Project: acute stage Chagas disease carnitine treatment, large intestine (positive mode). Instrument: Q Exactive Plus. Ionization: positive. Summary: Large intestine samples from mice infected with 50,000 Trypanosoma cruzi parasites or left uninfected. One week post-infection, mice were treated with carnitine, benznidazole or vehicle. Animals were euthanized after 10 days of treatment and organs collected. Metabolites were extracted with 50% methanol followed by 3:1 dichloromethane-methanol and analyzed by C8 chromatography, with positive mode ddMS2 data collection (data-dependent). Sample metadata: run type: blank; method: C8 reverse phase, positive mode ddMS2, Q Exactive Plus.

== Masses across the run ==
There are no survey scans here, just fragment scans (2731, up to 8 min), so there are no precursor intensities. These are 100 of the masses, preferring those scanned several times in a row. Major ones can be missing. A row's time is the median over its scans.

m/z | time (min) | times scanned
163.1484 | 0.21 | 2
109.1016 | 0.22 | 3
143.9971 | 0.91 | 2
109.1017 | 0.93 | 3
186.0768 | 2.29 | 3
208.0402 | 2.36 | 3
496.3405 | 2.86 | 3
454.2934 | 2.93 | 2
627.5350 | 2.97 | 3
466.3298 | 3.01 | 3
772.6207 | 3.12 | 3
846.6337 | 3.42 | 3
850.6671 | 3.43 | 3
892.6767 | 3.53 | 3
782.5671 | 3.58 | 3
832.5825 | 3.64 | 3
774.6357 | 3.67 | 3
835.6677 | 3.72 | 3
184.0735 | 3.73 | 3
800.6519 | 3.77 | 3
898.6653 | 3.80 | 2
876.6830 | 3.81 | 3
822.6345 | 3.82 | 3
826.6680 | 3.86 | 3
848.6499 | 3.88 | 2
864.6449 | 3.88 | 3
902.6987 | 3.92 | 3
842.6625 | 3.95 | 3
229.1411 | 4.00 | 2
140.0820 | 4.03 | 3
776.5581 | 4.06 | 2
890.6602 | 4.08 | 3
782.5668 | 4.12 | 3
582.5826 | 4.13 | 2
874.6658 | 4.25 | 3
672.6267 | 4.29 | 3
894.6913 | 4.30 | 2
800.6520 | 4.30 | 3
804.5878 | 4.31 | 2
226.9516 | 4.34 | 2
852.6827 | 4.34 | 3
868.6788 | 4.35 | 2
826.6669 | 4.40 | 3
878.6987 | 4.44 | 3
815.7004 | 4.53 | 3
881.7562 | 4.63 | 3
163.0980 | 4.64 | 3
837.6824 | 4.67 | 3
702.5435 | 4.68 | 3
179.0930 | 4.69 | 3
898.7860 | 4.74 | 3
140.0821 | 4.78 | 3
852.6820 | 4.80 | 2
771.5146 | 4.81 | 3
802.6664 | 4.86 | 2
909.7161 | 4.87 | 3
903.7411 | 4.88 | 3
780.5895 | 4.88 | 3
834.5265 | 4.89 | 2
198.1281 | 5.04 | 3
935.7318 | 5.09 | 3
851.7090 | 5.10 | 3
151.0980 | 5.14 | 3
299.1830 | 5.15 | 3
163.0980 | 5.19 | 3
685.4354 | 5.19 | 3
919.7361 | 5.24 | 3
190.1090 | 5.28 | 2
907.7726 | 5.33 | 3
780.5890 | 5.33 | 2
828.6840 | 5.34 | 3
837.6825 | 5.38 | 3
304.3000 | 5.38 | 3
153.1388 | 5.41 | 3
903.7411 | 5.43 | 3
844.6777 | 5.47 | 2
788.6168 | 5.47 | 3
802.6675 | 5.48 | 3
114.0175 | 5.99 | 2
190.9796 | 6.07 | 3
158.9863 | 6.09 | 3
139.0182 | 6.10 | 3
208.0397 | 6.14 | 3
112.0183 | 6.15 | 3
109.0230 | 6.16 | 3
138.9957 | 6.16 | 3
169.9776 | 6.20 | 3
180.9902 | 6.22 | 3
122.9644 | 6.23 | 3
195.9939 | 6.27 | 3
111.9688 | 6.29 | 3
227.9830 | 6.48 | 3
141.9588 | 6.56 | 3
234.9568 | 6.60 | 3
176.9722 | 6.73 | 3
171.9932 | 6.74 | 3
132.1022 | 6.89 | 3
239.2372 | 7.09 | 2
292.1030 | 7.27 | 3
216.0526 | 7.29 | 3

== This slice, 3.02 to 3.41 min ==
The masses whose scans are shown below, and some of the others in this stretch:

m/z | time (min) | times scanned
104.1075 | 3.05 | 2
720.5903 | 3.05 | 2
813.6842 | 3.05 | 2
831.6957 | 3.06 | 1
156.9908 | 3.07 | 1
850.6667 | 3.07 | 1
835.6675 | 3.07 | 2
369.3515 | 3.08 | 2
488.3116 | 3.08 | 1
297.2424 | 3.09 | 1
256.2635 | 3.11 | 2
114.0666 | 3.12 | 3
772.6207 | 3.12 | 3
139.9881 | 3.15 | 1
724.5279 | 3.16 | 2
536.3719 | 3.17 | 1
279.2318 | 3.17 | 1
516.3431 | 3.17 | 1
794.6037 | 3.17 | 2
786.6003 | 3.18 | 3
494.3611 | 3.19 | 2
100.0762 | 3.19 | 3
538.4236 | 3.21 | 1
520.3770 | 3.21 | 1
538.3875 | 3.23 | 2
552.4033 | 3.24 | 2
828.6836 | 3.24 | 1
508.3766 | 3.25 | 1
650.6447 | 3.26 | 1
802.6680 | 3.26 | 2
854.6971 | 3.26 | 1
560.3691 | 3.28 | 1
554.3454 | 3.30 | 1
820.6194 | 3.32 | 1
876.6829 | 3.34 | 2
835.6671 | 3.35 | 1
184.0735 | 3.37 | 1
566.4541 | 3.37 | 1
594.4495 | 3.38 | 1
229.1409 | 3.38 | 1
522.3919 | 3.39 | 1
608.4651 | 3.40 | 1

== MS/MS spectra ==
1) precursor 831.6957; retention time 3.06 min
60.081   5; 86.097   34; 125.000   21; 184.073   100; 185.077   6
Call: Composition C47H96N2O7P+; not identified further. Another ion of the same compound would help confirm this.

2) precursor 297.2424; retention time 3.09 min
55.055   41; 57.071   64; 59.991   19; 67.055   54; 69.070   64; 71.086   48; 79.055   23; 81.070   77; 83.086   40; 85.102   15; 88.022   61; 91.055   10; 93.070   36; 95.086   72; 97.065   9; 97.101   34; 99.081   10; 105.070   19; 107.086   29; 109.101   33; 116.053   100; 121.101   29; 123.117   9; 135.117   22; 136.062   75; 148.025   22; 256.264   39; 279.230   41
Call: Composition C18H33O3+; not identified further.

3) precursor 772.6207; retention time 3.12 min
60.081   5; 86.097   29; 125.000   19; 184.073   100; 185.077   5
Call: Level 3: PC O-36:2 | C44H86NO7P | [M+H]+.

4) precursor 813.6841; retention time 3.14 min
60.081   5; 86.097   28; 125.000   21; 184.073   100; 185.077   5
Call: Fragments are those of a sphingomyelin. Mass fits SM 42:2;O2, C47H93N2O6P, as [M+H]+. Sum composition; the individual chains are not resolved.

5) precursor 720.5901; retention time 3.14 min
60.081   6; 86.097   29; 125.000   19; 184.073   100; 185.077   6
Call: Peaks explained: 184.073 C5H15NO4P+, 125.000 C2H6O4P+, 86.097 C5H12N+, 60.081 C3H10N+. Level 3: PC O-32:0 | C40H82NO7P | [M+H]+.

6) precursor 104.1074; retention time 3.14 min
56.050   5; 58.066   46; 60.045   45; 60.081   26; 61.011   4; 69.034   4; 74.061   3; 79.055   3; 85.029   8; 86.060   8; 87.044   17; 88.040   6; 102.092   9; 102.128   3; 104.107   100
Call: Mass differences fit C2H6O to 58.066. Fragment formulas: 60.081 C3H10N+, 60.045 C2H6NO+, 58.066 C3H8N+. Best ion formula, uncertain: C5H14NO+. Possibly formed in the source.

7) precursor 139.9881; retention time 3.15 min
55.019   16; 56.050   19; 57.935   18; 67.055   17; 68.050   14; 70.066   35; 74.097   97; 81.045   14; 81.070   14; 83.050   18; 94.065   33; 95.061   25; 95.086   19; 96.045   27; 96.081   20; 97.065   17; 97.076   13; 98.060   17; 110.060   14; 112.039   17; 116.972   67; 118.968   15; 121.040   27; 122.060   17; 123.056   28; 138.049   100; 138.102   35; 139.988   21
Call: Reads as inorganic or metal-containing ion. A better scan would help confirm this.

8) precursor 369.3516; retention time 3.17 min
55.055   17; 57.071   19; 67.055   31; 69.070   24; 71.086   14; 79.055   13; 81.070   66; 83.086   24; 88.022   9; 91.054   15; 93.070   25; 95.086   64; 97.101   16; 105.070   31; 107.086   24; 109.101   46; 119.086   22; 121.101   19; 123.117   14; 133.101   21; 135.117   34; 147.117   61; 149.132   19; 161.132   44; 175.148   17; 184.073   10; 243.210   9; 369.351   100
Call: Composition C27H45+; not identified further. Likely class: Steroids and steroid derivatives.

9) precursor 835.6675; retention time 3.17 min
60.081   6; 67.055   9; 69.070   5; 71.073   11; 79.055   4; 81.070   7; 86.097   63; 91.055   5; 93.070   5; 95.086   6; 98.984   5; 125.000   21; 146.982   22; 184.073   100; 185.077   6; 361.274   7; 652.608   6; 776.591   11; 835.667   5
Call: Fragments: 361.274 C23H37O3+, 146.982 C2H5NaO4P+, 95.086 C7H11+, 86.097 C5H12N+, 81.070 C6H9+, 67.055 C5H7+. Composition C47H93N2NaO6P+; not identified further. Likely class: Sphingolipids.

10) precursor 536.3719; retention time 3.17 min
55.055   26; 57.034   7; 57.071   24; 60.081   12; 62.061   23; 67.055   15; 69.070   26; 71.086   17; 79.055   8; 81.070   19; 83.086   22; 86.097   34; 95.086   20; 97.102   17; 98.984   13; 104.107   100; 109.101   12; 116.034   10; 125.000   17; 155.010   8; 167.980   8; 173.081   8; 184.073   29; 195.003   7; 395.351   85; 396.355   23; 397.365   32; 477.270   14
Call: Composition C27H55NO7P+; not identified further. Likely class: Glycerophospholipids.

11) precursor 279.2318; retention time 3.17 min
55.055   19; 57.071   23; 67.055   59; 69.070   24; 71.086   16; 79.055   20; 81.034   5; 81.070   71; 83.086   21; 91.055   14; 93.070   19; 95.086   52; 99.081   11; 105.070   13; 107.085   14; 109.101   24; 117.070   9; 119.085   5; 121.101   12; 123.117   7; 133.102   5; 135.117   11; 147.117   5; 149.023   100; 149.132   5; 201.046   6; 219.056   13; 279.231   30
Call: Assigned product ions: 109.101 C8H13+, 95.086 C7H11+, 81.070 C6H9+, 67.055 C5H7+. Composition C18H31O2+; not identified further. Likely class: Fatty Acyls.

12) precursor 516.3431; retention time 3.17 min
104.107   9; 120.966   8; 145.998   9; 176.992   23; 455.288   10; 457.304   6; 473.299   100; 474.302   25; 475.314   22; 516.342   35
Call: Composition C25H52NNaO6P+; not identified further.

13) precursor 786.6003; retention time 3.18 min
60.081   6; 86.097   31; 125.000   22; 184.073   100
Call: PC 36:2, C44H84NO8P, [M+H]+; phosphatidylcholine by its class-specific fragments.

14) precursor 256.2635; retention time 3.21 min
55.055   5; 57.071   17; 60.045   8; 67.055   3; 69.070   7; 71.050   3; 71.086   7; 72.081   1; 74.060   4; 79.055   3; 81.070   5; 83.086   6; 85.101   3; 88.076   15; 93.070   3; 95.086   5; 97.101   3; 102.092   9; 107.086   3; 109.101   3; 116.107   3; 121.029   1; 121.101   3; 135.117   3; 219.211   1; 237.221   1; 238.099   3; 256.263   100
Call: Composition C16H34NO+; not identified further.

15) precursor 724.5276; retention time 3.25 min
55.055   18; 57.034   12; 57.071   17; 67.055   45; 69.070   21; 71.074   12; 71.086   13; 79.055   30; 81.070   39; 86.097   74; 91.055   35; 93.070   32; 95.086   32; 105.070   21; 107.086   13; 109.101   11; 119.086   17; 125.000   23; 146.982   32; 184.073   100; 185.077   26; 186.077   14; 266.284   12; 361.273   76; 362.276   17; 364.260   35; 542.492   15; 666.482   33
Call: Composition C41H75NO7P+; not identified further. Likely class: Glycerophospholipids.

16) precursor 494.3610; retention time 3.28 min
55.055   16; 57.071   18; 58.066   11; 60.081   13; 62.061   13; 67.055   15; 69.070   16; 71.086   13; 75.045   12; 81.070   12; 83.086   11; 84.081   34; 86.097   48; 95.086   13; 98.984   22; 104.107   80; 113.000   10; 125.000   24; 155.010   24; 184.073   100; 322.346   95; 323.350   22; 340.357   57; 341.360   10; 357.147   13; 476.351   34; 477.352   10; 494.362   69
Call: Mass differences fit H2O to 476.351. Tentatively the lipid LPC O-17:1 (C25H52NO6P, [M+H]+).

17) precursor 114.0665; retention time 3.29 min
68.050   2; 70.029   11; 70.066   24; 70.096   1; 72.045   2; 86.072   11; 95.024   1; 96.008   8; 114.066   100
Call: Mass differences fit CO to 86.072. Likely formula C4H7N3O ([M+H]+, ion C4H8N3O+).

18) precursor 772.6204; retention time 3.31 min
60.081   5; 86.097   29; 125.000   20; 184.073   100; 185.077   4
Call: Assigned ions: 184.073 C5H15NO4P+, 125.000 C2H6O4P+, 86.097 C5H12N+, 60.081 C3H10N+. Level 3: PC O-36:2 | C44H86NO7P | [M+H]+.

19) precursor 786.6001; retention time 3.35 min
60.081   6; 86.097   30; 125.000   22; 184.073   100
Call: Lipid: PC 36:2 (C44H84NO8P, [M+H]+). Sum composition; the individual chains are not resolved.

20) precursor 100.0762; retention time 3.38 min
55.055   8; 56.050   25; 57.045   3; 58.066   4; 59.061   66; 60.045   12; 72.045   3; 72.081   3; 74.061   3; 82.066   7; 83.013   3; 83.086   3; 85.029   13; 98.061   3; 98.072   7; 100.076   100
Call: Mass differences fit H2O to 82.066, CH3NO to 55.055. Composition C5H10NO+; not identified further.

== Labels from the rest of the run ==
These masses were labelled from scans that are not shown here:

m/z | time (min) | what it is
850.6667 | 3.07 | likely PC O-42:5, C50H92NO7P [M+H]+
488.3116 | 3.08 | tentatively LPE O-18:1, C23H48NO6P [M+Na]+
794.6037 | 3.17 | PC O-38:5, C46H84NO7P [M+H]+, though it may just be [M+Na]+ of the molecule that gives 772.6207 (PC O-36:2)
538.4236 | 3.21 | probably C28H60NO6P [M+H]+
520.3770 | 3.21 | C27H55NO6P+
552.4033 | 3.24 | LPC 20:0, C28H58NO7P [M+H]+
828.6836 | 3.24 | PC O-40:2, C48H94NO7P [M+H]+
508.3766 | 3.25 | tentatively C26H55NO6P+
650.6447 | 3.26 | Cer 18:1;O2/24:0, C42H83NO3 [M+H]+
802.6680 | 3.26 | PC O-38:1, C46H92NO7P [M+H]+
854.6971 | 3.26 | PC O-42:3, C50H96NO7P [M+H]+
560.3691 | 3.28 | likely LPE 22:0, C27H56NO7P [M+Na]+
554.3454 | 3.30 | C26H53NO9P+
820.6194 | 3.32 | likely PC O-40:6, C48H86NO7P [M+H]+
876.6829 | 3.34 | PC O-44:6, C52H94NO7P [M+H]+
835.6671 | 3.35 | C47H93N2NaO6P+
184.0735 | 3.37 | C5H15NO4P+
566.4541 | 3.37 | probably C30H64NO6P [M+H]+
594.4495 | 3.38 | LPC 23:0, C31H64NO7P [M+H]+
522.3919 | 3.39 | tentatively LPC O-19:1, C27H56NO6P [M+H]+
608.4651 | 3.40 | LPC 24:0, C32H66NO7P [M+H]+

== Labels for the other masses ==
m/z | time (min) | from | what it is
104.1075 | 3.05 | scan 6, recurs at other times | tentatively C5H14NO+ (perhaps background, or a peak's tail)
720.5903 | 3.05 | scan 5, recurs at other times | PC O-32:0, C40H82NO7P [M+H]+ (perhaps background, or a peak's tail)
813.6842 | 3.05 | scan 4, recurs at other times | SM 42:2;O2, C47H93N2O6P [M+H]+ (perhaps background, or a peak's tail)
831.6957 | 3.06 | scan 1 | probably C47H96N2O7P+
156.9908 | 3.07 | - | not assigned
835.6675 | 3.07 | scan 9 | C47H93N2NaO6P+
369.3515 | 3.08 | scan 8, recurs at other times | C27H45+ (perhaps background, or a peak's tail)
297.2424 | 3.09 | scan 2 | C18H33O3+
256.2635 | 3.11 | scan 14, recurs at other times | C16H34NO+ (perhaps background, or a peak's tail)
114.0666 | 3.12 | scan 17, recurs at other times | probably C4H7N3O [M+H]+ (perhaps background, or a peak's tail)
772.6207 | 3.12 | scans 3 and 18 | PC O-36:2, C44H86NO7P [M+H]+
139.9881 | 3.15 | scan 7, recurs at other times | probably an inorganic or metal-containing ion (perhaps background, or a peak's tail)
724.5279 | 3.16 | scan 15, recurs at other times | C41H75NO7P+ (perhaps background, or a peak's tail)
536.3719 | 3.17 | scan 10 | C27H55NO7P+
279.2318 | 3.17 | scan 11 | C18H31O2+
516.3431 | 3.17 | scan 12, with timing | probably [M+Na]+ of the molecule that gives 494.3611 (tentatively LPC O-17:1)
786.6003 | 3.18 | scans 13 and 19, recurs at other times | PC 36:2, C44H84NO8P [M+H]+ (perhaps background, or a peak's tail)
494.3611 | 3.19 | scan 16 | tentatively LPC O-17:1, C25H52NO6P [M+H]+
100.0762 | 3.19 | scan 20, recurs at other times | probably C5H10NO+ (perhaps background, or a peak's tail)
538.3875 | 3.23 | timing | probably [M+H]+ of the molecule that gives 560.3691 (likely LPE 22:0)
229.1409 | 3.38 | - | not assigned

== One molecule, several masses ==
- At 3.19 min, 2 masses probably come from one molecule, tentatively LPC O-17:1 (C25H52NO6P): 494.3611 [M+H]+ and 516.3431 [M+Na]+.
- At 3.28 min, 2 masses probably come from one molecule, likely LPE 22:0 (C27H56NO7P): 560.3691 [M+Na]+ and 538.3875 [M+H]+.